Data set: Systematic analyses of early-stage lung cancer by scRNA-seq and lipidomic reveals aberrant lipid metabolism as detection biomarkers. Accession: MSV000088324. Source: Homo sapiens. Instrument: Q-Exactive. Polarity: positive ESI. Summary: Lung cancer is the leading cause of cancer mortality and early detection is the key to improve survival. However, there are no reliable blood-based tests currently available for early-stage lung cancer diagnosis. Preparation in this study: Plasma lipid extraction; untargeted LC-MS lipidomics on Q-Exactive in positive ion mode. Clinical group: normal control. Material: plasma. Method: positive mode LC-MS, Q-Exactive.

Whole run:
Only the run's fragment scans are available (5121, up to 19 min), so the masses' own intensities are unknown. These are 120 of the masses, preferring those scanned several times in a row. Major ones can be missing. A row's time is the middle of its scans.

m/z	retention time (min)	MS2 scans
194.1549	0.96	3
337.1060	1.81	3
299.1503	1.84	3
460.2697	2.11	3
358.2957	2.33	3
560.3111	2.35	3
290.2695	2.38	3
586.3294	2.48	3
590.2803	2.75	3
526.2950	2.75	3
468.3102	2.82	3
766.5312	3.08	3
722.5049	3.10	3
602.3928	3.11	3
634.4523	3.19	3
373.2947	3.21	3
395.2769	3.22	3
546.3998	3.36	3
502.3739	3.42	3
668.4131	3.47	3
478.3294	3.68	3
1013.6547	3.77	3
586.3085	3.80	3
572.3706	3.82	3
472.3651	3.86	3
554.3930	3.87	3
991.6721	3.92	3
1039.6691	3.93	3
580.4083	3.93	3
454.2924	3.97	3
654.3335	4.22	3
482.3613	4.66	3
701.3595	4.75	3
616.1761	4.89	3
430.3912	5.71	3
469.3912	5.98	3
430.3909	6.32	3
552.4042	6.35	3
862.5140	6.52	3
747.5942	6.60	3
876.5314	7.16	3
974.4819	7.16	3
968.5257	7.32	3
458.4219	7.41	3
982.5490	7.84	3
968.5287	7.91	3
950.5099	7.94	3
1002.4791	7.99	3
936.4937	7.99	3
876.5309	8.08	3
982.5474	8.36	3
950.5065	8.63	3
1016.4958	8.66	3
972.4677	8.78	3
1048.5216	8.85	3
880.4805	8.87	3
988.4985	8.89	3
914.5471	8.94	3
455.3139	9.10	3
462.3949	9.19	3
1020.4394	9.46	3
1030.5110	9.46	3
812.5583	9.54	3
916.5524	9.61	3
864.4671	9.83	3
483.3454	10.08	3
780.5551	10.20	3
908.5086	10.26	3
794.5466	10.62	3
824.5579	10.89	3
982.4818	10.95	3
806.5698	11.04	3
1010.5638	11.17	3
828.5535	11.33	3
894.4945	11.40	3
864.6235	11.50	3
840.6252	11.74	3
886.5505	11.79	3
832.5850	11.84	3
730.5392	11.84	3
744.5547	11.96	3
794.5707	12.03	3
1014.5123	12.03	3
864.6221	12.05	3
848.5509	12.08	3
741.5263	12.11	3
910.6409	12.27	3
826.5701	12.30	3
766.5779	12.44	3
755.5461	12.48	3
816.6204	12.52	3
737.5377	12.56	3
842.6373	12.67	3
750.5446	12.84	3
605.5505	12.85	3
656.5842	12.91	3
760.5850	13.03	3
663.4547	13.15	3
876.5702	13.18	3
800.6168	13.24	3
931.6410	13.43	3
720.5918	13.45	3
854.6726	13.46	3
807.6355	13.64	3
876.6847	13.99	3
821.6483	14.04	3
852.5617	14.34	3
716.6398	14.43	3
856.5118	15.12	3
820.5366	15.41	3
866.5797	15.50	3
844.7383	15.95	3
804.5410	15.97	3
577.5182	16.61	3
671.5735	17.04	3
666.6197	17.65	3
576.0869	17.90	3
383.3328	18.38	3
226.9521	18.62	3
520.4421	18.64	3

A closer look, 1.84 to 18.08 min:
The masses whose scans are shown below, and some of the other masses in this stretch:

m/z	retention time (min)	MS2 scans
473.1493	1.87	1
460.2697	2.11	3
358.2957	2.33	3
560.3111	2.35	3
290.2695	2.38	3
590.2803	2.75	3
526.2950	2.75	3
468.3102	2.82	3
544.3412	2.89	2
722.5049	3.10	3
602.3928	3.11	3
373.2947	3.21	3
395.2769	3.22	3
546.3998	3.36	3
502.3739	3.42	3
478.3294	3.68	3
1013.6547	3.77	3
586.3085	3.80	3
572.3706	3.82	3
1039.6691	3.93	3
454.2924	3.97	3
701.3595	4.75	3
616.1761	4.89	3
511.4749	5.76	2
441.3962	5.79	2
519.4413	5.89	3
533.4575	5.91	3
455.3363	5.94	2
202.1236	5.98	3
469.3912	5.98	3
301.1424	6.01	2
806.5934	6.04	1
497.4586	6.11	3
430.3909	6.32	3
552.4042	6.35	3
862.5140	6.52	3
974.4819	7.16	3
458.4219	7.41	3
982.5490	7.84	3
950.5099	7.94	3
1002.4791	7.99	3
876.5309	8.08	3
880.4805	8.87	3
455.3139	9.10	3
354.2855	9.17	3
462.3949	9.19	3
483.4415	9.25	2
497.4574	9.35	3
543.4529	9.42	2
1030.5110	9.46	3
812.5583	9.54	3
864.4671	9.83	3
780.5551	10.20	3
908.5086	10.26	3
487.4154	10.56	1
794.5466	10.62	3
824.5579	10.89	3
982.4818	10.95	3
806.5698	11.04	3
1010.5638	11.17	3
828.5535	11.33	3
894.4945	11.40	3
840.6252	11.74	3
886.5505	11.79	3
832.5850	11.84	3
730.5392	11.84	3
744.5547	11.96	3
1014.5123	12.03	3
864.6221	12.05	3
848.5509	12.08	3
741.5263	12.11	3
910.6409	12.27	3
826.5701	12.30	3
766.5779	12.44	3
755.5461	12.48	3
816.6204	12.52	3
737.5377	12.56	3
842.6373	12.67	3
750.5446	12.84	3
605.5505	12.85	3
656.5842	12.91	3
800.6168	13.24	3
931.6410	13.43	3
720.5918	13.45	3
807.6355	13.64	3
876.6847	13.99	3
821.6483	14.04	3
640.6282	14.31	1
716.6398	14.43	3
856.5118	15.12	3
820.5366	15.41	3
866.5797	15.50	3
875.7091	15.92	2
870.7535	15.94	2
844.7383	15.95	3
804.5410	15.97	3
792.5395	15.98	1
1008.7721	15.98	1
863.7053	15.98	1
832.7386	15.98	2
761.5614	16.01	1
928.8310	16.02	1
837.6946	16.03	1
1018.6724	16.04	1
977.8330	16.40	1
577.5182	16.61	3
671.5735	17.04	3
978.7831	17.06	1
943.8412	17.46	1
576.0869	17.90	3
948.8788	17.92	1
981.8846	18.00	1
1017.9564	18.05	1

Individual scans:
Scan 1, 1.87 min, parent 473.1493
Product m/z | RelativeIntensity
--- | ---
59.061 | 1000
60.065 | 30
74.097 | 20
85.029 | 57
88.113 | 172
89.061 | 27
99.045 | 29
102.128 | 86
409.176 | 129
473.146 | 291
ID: Small ions: 102.128 C6H16N+, 88.113 C5H14N+, 85.029 C4H5O2+, 59.061 C2H7N2+. No formula scored well. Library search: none.

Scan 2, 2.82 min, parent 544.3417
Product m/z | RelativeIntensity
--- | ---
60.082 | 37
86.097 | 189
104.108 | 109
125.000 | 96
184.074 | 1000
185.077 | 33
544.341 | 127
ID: lysophosphatidylcholine; LPC 20:4; C28H50NO7P; [M+H]+.
Peaks: 86.097 C5H12N+; 104.108 C5H14NO+; 125.000 C2H6O4P+; 184.074 C5H15NO4P+; 544.341 C28H51NO7P+ (precursor)

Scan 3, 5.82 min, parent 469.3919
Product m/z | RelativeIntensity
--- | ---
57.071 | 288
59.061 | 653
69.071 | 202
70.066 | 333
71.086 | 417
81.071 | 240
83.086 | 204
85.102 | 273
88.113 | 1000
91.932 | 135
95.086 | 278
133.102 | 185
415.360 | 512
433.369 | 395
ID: Mass differences fit 3 H2O to 415.360. Small ions: 133.102 C10H13+, 95.086 C7H11+, 88.113 C5H14N+, 85.102 C6H13+, 83.086 C6H11+, 81.071 C6H9+, 71.086 C5H11+, 70.066 C4H8N+, 69.071 C5H9+, 59.061 C2H7N2+, 57.071 C4H9+. Commonly read as 70.066 (proline immonium), though other structures fit. No formula scored well. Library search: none.

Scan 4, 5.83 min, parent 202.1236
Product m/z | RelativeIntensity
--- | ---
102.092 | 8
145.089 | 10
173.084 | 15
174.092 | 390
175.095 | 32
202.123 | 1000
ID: Tentatively 6-ethoxy-2,4-dimethylquinoline, CCOc1ccc2nc(C)cc(C)c2c1 (C13H15NO, [M+H]+). Estimated probability 0.67. Likely class: Quinolines and derivatives.
Peaks: 174.092 C11H12NO+ (C2H4 lost); 202.123 C13H16NO+ (precursor)
Possible structures for C13H15NO [M+H]+ (probability): 6-ethoxy-2,4-dimethylquinoline, CCOc1ccc2nc(C)cc(C)c2c1: 0.67; other: 0.33

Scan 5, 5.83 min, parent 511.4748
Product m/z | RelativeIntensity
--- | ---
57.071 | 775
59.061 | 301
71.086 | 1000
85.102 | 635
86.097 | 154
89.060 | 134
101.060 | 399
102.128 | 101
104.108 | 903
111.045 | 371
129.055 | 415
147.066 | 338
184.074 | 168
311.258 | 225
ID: Small ions: 104.108 C5H14NO+, 102.128 C6H16N+, 89.060 C4H9O2+, 86.097 C5H12N+, 85.102 C6H13+, 71.086 C5H11+, 59.061 C2H7N2+, 57.071 C4H9+. Commonly read as 104.108 (choline), though other structures fit. No formula scored well. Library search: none.

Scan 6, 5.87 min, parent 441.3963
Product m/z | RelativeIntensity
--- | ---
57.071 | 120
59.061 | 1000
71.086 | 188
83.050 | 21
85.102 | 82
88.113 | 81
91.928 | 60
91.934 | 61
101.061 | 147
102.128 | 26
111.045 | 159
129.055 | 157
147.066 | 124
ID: Likely formula C27H52O4 ([M+H]+, ion C27H53O4+). Much of the strong signal is not assigned to this ion.

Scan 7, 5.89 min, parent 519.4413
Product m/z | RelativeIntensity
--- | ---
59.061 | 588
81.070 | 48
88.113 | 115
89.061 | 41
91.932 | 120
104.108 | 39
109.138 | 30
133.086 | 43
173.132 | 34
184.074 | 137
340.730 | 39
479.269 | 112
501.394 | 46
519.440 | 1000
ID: Tentative composition C31H60NaO4+. This ion alone may not settle the call.

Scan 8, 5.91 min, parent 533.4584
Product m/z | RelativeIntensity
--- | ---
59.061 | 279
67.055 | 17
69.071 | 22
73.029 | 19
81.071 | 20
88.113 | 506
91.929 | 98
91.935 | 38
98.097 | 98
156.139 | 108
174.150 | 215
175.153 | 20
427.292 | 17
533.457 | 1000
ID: Tentative composition C32H62NaO4+. This ion alone may not settle the call.

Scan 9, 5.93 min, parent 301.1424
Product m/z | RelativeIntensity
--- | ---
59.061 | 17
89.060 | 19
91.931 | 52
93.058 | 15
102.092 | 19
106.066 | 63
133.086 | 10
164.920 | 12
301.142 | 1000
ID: Small ions: 106.066 C7H8N+, 89.060 C4H9O2+, 59.061 C2H7N2+. Commonly read as 89.060 (polyethylene glycol unit), though other structures fit. No formula scored well. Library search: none.

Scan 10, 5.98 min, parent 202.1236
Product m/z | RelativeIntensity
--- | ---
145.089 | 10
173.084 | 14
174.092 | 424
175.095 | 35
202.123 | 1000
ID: Tentatively 6-ethoxy-2,4-dimethylquinoline, CCOc1ccc2nc(C)cc(C)c2c1 (C13H15NO, [M+H]+). Estimated probability 0.67. Likely class: Quinolines and derivatives.
Peaks: 174.092 C11H12NO+ (C2H4 lost); 202.123 C13H16NO+ (precursor)
Possible structures for C13H15NO [M+H]+ (probability): 6-ethoxy-2,4-dimethylquinoline, CCOc1ccc2nc(C)cc(C)c2c1: 0.67; other: 0.33

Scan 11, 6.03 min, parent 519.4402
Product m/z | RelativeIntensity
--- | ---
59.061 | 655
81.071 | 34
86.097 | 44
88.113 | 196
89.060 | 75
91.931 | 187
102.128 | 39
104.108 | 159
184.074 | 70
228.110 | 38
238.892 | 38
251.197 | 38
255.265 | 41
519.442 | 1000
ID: The ion is C31H60NaO4+. This ion alone may not settle the call. Much of the strong signal is not assigned to this ion.

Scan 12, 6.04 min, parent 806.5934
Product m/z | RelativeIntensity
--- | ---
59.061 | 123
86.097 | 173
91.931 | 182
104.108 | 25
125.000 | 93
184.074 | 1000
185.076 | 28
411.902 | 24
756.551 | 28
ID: Tentatively the lipid PC 35:1;O2 (C43H84NO10P, [M+H]+). Estimated probability 0.57.
Peaks: 86.097 C5H12N+; 125.000 C2H6O4P+; 184.074 C5H15NO4P+

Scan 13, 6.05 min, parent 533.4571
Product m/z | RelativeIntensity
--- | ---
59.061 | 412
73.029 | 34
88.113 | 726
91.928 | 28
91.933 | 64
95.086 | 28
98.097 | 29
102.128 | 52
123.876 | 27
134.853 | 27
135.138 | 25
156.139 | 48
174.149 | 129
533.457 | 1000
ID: The ion is C32H62NaO4+. This ion alone may not settle the call. Much of the strong signal is not assigned to this ion.

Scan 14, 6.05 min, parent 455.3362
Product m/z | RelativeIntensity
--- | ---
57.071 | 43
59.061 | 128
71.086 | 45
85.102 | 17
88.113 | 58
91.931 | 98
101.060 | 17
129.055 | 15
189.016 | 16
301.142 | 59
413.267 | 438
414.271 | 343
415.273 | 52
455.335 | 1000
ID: Tentative composition C24H48NaO6+. This ion alone may not settle the call.

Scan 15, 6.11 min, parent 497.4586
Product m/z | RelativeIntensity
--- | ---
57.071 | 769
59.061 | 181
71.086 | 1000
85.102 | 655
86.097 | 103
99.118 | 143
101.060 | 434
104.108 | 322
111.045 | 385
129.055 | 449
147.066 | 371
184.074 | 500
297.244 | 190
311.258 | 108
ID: Small ions: 104.108 C5H14NO+, 99.118 C7H15+, 86.097 C5H12N+, 85.102 C6H13+, 71.086 C5H11+, 59.061 C2H7N2+, 57.071 C4H9+. Commonly read as 104.108 (choline), though other structures fit. No formula scored well. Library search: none.

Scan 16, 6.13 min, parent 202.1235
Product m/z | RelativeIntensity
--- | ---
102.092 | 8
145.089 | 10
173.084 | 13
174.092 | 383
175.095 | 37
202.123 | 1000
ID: Tentatively 6-ethoxy-2,4-dimethylquinoline, CCOc1ccc2nc(C)cc(C)c2c1 (C13H15NO, [M+H]+). Estimated probability 0.67. Likely class: Quinolines and derivatives.
Peaks: 174.092 C11H12NO+ (C2H4 lost); 202.123 C13H16NO+ (precursor)
Possible structures for C13H15NO [M+H]+ (probability): 6-ethoxy-2,4-dimethylquinoline, CCOc1ccc2nc(C)cc(C)c2c1: 0.67; other: 0.33

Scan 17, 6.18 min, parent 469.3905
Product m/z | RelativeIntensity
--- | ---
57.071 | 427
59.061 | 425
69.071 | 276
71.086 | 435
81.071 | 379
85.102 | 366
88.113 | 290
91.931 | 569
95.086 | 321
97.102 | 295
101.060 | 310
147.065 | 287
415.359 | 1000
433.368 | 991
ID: Tentative composition C28H53O5+. A better scan would help confirm this. Estimated probability 0.62.
Peaks: 57.071 C4H9+; 69.071 C5H9+; 71.086 C5H11+; 81.071 C6H9+; 85.102 C6H13+; 95.086 C7H11+; 97.102 C7H13+; 101.060 C5H9O2+; 147.065 C6H11O4+; 415.359 C28H47O2+ (3 H2O lost); 433.368 C28H49O3+ (2 H2O lost)

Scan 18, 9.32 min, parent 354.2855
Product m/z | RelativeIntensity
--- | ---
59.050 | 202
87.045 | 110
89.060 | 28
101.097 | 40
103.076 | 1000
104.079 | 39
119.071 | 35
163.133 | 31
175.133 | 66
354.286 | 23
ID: Likely formula C17H36O6 ([M+NH4]+, ion C17H40NO6+). Estimated probability 0.95. Likely class: Organooxygen compounds.
Peaks: 59.050 C3H7O+; 87.045 C4H7O2+; 101.097 C6H13O+; 103.076 C5H11O2+; 175.133 C9H19O3+; 354.286 C17H40NO6+ (precursor)
Possible structures for C17H36O6 [M+NH4]+ (probability): CCCCOCCOCCOCOCCOCCOCCCC: 0.42; other: 0.58

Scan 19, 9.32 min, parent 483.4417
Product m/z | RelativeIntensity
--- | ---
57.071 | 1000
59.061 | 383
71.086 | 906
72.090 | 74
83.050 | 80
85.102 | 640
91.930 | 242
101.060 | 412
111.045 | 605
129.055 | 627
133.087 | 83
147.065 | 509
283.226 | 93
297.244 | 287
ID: Likely formula C30H58O4 ([M+H]+, ion C30H59O4+). Estimated probability 0.98. Likely class: Fatty Acyls.
Peaks: 57.071 C4H9+; 71.086 C5H11+; 83.050 C5H7O+; 85.102 C6H13+; 101.060 C5H9O2+; 111.045 C6H7O2+; 129.055 C6H9O3+; 147.065 C6H11O4+; 297.244 C18H33O3+
Possible structures for C30H58O4 [M+H]+ (probability): bis(10-methylundecyl) hexanedioate, CC(C)CCCCCCCCCOC(=O)CCCCC(=O)OCCCCCCCCCC(C)C: 0.24; didodecyl hexanedioate, CCCCCCCCCCCCOC(=O)CCCCC(=O)OCCCCCCCCCCCC: 0.09; bis(2-ethyldecyl) hexanedioate, CCCCCCCCC(CC)COC(=O)CCCCC(=O)OCC(CC)CCCCCCCC: 0.05; bis(2-butyloctyl) hexanedioate, CCCCCCC(CCCC)COC(=O)CCCCC(=O)OCC(CCCC)CCCCCC: 0.04; other: 0.58

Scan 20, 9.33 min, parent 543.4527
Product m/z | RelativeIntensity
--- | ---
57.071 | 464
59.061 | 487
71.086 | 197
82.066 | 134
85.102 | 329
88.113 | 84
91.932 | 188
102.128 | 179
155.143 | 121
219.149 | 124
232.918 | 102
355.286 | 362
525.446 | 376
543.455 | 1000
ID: Ion C34H59N2O3+; neutral C34H58N2O3, RDBE 7; structure open.
Peaks: 57.071 C4H9+; 59.061 C2H7N2+; 71.086 C5H11+; 82.066 C5H8N+; 85.102 C6H13+; 88.113 C5H14N+; 102.128 C6H16N+; 155.143 C10H19O+; 219.149 C13H19N2O+; 525.446 C34H57N2O2+ (H2O lost); 543.455 C34H59N2O3+ (precursor)

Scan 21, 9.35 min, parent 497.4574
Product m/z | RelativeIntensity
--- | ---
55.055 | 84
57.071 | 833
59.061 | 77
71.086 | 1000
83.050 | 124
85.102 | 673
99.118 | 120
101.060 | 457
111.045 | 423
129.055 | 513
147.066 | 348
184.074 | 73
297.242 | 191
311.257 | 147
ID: The ion is C31H61O4+. Estimated probability 0.99. Likely class: Fatty Acyls.
Peaks: 55.055 C4H7+; 57.071 C4H9+; 71.086 C5H11+; 83.050 C5H7O+; 85.102 C6H13+; 99.118 C7H15+; 101.060 C5H9O2+; 111.045 C6H7O2+; 129.055 C6H9O3+; 147.066 C6H11O4+; 297.242 C18H33O3+

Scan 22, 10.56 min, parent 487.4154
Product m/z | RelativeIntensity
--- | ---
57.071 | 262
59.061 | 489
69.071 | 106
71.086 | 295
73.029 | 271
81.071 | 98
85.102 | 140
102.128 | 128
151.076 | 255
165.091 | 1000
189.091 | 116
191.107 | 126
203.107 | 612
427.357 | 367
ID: Tentative composition C32H55O3+. Estimated probability 0.53.
Peaks: 57.071 C4H9+; 69.071 C5H9+; 71.086 C5H11+; 73.029 C3H5O2+; 81.071 C6H9+; 85.102 C6H13+; 151.076 C9H11O2+; 165.091 C10H13O2+; 189.091 C12H13O2+; 191.107 C12H15O2+; 203.107 C13H15O2+; 427.357 C29H47O2+ (C3H8O lost)
Possible structures for C32H54O3 [M+H]+ (probability): Cc1c(C)c2c(c(C)c1O)CC(CC1CO1)C(C)(CCCC(C)CCCC(C)CCCC(C)C)O2: 0.06; Cc1c(C)c2c(c(C)c1OCC1CO1)CCC(C)(CCCC(C)CCCC(C)CCCC(C)C)O2: 0.05; C=CCOCc1c(O)c(C)c(C)c2c1CCC(C)(CCCC(C)CCCC(C)CCCC(C)C)O2: 0.04; Cc1c(C)c2c(c(C)c1O)CC(C1(C)CO1)C(C)(CCCC(C)CCCC(C)CCCC(C)C)O2: 0.03; other: 0.82

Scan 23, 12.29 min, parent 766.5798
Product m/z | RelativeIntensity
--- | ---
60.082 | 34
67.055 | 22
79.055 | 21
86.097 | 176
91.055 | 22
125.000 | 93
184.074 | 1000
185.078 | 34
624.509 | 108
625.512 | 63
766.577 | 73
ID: The ion is C44H81NO7P+. Estimated probability 0.99. Likely class: Glycerophospholipids.
Peaks: 86.097 C5H12N+; 125.000 C2H6O4P+; 184.074 C5H15NO4P+; 766.577 C44H81NO7P+ (precursor)

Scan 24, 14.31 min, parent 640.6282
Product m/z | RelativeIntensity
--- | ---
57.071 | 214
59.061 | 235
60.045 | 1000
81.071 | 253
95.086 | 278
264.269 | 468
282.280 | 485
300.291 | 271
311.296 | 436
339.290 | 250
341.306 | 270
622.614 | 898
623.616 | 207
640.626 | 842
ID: Tentatively the lipid Cer 40:0;O3 (C40H81NO4, [M+H]+). Estimated probability 0.61.
Peaks: 57.071 C4H9+; 60.045 C2H6NO+; 81.071 C6H9+; 95.086 C7H11+; 264.269 C18H34N+; 282.280 C18H36NO+; 300.291 C18H38NO2+; 311.296 C20H39O2+; 339.290 C21H39O3+; 341.306 C21H41O3+; 622.614 C40H80NO3+ (H2O lost); 640.626 C40H82NO4+ (precursor)

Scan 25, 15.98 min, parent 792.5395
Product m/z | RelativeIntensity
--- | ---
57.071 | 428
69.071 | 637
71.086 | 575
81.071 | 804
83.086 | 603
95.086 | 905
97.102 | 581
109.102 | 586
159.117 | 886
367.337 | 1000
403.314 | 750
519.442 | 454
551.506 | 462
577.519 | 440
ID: Small ions: 109.102 C8H13+, 97.102 C7H13+, 95.086 C7H11+, 83.086 C6H11+, 81.071 C6H9+, 71.086 C5H11+, 69.071 C5H9+, 57.071 C4H9+. No formula scored well. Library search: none.

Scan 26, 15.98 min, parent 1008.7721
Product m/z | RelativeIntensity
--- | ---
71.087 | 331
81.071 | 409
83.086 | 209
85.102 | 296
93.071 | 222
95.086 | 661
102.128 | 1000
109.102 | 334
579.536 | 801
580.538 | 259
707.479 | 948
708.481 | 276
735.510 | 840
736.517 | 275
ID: Small ions: 109.102 C8H13+, 102.128 C6H16N+, 95.086 C7H11+, 93.071 C7H9+, 85.102 C6H13+, 83.086 C6H11+, 81.071 C6H9+, 71.087 C5H11+. No formula scored well. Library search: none.

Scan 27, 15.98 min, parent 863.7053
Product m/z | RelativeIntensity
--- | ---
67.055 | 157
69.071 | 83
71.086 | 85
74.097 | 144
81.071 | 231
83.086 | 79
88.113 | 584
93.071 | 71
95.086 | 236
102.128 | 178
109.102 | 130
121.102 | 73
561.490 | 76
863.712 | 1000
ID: Tentative composition C54H96NaO6+. A better scan would help confirm this. Estimated probability 0.80.
Peaks: 67.055 C5H7+; 69.071 C5H9+; 71.086 C5H11+; 81.071 C6H9+; 83.086 C6H11+; 93.071 C7H9+; 95.086 C7H11+; 109.102 C8H13+; 121.102 C9H13+; 863.712 C54H96NaO6+ (precursor)

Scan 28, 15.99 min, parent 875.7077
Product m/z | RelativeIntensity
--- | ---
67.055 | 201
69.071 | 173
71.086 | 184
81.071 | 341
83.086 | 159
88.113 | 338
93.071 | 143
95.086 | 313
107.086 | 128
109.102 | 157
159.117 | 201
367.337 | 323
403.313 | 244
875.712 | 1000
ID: Tentative composition C55H96NaO6+.
Peaks: 67.055 C5H7+; 69.071 C5H9+; 71.086 C5H11+; 81.071 C6H9+; 83.086 C6H11+; 93.071 C7H9+; 95.086 C7H11+; 107.086 C8H11+; 109.102 C8H13+; 159.117 C12H15+; 875.712 C55H96NaO6+ (precursor)

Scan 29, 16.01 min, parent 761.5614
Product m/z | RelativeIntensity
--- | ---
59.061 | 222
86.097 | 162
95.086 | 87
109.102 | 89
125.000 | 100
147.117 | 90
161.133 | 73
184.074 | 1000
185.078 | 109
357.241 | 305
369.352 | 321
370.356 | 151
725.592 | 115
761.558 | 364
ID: Tentatively the lipid SM 39:7;O2 (C44H77N2O6P, [M+H]+). Estimated probability 0.53.
Peaks: 59.061 C2H7N2+; 86.097 C5H12N+; 95.086 C7H11+; 109.102 C8H13+; 125.000 C2H6O4P+; 147.117 C11H15+; 161.133 C12H17+; 184.074 C5H15NO4P+; 761.558 C44H78N2O6P+ (precursor)

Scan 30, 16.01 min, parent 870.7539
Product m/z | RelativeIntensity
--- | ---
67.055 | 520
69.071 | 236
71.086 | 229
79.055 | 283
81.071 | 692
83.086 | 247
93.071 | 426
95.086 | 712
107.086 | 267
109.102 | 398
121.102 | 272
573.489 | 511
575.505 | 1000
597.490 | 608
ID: [M+NH4]+ of TG 52:5, C55H96O6 (rule-based lipid annotation).
Peaks: 67.055 C5H7+; 69.071 C5H9+; 71.086 C5H11+; 79.055 C6H7+; 81.071 C6H9+; 83.086 C6H11+; 93.071 C7H9+; 95.086 C7H11+; 107.086 C8H11+; 109.102 C8H13+; 121.102 C9H13+; 573.489 C37H65O4+; 575.505 C37H67O4+; 597.490 C39H65O4+

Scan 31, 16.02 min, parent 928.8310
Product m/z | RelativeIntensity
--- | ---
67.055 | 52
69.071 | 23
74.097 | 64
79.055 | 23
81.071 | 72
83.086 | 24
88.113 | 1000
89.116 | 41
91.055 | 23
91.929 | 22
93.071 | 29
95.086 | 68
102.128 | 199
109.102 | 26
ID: Tentative composition C59H110NO6+. Estimated probability 0.80.
Peaks: 67.055 C5H7+; 81.071 C6H9+; 95.086 C7H11+

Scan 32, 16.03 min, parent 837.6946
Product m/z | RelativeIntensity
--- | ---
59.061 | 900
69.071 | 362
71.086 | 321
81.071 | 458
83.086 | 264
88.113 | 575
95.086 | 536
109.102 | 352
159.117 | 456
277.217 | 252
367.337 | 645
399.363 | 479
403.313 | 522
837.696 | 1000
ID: The ion is C52H94NaO6+. Estimated probability 0.97. Likely class: Glycerolipids. This ion alone may not settle the call.
Peaks: 69.071 C5H9+; 71.086 C5H11+; 81.071 C6H9+; 83.086 C6H11+; 95.086 C7H11+; 109.102 C8H13+; 159.117 C12H15+; 837.696 C52H94NaO6+ (precursor)

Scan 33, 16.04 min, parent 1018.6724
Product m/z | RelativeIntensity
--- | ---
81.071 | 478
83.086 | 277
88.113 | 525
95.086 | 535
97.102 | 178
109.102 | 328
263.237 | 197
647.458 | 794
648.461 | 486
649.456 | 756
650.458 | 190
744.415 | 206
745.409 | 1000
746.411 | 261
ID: Small ions: 109.102 C8H13+, 97.102 C7H13+, 95.086 C7H11+, 88.113 C5H14N+, 83.086 C6H11+, 81.071 C6H9+. No formula scored well. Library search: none.

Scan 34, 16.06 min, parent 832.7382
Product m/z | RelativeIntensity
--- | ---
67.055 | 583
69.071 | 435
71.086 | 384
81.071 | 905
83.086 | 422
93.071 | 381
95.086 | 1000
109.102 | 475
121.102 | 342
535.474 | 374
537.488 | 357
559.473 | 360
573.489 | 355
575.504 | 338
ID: triacylglycerol; TG 49:3; C52H94O6; [M+NH4]+.
Peaks: 67.055 C5H7+; 69.071 C5H9+; 71.086 C5H11+; 81.071 C6H9+; 83.086 C6H11+; 93.071 C7H9+; 95.086 C7H11+; 109.102 C8H13+; 121.102 C9H13+; 535.474 C34H63O4+; 537.488 C34H65O4+; 559.473 C36H63O4+; 573.489 C37H65O4+; 575.504 C37H67O4+

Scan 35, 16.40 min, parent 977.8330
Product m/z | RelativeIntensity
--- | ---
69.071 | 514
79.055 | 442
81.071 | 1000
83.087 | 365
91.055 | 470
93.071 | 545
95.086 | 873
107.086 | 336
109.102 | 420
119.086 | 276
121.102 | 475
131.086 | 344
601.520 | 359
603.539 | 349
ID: Tentative composition C63H110NO6+. What was isolated is the M+1 isotope of that ion. Estimated probability 0.86.

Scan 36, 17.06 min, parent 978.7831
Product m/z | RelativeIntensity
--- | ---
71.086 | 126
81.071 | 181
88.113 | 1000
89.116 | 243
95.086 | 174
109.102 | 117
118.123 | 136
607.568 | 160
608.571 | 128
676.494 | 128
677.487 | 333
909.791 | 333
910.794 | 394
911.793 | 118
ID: Small ions: 118.123 C6H16NO+, 109.102 C8H13+, 95.086 C7H11+, 88.113 C5H14N+, 81.071 C6H9+, 71.086 C5H11+. No formula scored well. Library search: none.

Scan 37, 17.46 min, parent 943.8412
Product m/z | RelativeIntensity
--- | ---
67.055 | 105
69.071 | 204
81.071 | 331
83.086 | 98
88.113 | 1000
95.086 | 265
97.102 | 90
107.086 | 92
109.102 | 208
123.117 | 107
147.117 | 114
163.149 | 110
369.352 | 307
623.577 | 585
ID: Tentative composition C59H111N2O6+. This ion alone may not settle the call. Estimated probability 0.64.
Peaks: 67.055 C5H7+; 69.071 C5H9+; 81.071 C6H9+; 83.086 C6H11+; 88.113 C5H14N+; 95.086 C7H11+; 97.102 C7H13+; 107.086 C8H11+; 109.102 C8H13+; 123.117 C9H15+; 147.117 C11H15+; 163.149 C12H19+

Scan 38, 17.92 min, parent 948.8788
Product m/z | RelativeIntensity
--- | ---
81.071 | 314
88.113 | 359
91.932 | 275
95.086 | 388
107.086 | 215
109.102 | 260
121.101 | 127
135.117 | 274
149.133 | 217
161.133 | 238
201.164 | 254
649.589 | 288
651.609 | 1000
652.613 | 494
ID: Small ions: 149.133 C11H17+, 109.102 C8H13+, 107.086 C8H11+, 95.086 C7H11+, 88.113 C5H14N+, 81.071 C6H9+. No formula scored well. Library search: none.

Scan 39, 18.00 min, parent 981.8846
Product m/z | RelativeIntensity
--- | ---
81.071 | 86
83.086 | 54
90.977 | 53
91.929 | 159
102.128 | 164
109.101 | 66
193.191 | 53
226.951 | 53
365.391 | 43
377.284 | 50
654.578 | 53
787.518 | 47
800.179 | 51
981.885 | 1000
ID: Small ions: 102.128 C6H16N+, 83.086 C6H11+, 81.071 C6H9+. No formula scored well. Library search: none.

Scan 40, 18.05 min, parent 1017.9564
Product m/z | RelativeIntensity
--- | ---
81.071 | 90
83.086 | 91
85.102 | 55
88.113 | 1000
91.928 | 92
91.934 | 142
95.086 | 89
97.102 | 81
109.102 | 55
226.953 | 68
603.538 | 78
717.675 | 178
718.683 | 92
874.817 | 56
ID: The ion is C65H126NO6+. Estimated probability 0.92. Likely class: Glycerolipids. What was isolated is the M+1 isotope of that ion.

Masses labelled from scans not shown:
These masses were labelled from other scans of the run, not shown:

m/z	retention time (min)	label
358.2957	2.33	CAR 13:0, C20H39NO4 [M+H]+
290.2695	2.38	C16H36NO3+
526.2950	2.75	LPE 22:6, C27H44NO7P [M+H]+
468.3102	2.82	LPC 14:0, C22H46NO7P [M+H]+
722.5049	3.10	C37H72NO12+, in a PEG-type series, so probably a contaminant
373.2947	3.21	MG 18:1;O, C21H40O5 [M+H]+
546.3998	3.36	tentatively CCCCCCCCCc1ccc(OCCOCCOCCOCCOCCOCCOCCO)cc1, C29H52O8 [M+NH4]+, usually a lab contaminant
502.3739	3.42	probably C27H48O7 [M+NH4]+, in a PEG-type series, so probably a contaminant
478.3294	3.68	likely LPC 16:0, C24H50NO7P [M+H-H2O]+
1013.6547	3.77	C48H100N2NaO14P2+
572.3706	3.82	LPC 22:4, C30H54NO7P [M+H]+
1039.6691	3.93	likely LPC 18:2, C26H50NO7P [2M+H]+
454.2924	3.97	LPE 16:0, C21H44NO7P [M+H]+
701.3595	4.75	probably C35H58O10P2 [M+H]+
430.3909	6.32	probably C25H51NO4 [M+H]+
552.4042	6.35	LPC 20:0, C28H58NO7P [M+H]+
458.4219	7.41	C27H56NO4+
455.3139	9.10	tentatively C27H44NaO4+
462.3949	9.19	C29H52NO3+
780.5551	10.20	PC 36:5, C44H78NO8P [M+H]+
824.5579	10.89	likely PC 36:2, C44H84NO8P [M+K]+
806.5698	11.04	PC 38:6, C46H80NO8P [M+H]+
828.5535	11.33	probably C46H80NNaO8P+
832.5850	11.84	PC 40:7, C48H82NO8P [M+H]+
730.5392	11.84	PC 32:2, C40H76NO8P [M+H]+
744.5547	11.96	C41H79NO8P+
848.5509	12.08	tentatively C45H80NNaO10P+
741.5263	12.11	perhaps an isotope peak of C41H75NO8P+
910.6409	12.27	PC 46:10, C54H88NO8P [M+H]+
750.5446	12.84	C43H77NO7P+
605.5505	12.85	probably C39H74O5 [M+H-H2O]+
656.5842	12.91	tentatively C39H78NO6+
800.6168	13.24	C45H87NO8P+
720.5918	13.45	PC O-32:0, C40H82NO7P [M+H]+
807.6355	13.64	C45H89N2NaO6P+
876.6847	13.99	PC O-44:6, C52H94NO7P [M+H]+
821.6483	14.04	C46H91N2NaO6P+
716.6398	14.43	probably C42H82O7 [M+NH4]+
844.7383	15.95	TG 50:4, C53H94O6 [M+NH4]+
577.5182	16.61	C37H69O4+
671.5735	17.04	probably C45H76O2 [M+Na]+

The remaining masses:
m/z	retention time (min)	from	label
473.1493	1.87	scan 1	no label
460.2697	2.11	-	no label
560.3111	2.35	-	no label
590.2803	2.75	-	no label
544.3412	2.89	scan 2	LPC 20:4, C28H50NO7P [M+H]+
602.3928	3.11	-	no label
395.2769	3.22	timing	probably [M+Na]+ of the molecule that gives 373.2947 (MG 18:1;O)
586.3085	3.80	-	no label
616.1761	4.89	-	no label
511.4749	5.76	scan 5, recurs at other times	no label (perhaps background, or a peak's tail)
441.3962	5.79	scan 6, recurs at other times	probably C27H52O4 [M+H]+ (the spectrum may be mixed) (perhaps background, or a peak's tail)
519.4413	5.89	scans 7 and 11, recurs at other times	tentatively C31H60NaO4+ (perhaps background, or a peak's tail)
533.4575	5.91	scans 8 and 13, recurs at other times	tentatively C32H62NaO4+ (perhaps background, or a peak's tail)
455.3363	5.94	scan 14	tentatively C24H48NaO6+
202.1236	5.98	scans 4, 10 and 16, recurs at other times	tentatively 6-ethoxy-2,4-dimethylquinoline, C13H15NO [M+H]+ (perhaps background, or a peak's tail)
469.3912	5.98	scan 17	tentatively C28H53O5+
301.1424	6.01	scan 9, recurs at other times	no label (perhaps background, or a peak's tail)
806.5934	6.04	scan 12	tentatively PC 35:1;O2, C43H84NO10P [M+H]+
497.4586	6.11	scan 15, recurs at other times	no label (perhaps background, or a peak's tail)
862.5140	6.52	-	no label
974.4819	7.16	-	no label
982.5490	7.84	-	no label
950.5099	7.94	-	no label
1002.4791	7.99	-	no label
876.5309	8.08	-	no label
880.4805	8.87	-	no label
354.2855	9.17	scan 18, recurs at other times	probably C17H36O6 [M+NH4]+ (perhaps background, or a peak's tail)
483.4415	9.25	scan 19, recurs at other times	probably C30H58O4 [M+H]+ (perhaps background, or a peak's tail)
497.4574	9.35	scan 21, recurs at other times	C31H61O4+ (perhaps background, or a peak's tail)
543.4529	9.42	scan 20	C34H59N2O3+
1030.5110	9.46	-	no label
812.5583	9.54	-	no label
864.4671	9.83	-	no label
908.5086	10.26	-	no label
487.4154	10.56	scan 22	tentatively C32H55O3+
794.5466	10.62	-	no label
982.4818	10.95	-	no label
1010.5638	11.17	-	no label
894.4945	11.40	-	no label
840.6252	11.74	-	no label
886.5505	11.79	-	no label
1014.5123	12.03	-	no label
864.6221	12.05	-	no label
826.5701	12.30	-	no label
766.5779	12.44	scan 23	C44H81NO7P+
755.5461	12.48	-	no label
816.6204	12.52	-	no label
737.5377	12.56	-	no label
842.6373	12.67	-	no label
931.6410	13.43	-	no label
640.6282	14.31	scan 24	tentatively Cer 40:0;O3, C40H81NO4 [M+H]+
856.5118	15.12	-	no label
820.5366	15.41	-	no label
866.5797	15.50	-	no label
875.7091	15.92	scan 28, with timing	probably [M+Na]+ of the molecule that gives 870.7535 (TG 52:5)
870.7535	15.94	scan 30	TG 52:5, C55H96O6 [M+NH4]+
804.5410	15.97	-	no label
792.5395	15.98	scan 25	no label
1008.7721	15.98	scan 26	no label
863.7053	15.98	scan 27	tentatively C54H96NaO6+
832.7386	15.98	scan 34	TG 49:3, C52H94O6 [M+NH4]+
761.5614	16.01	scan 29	tentatively SM 39:7;O2, C44H77N2O6P [M+H]+
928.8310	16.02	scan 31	tentatively C59H110NO6+
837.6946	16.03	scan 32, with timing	probably [M+Na]+ of the molecule that gives 832.7386 (TG 49:3)
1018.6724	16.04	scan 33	no label
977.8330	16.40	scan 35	perhaps an isotope peak of C63H110NO6+
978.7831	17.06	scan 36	no label
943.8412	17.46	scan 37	tentatively C59H111N2O6+
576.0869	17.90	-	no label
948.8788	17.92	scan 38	no label
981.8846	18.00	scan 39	no label
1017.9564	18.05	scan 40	perhaps an isotope peak of C65H126NO6+

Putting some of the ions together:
- At 3.21 min, 2 masses probably come from one molecule, MG 18:1;O (C21H40O5): 373.2947 [M+H]+ and 395.2769 [M+Na]+.
- At 15.94 min, 2 masses probably come from one molecule, TG 52:5 (C55H96O6): 870.7535 [M+NH4]+ and 875.7091 [M+Na]+.
- At 15.98 min, 2 masses probably come from one molecule, TG 49:3 (C52H94O6): 832.7386 [M+NH4]+ and 837.6946 [M+Na]+.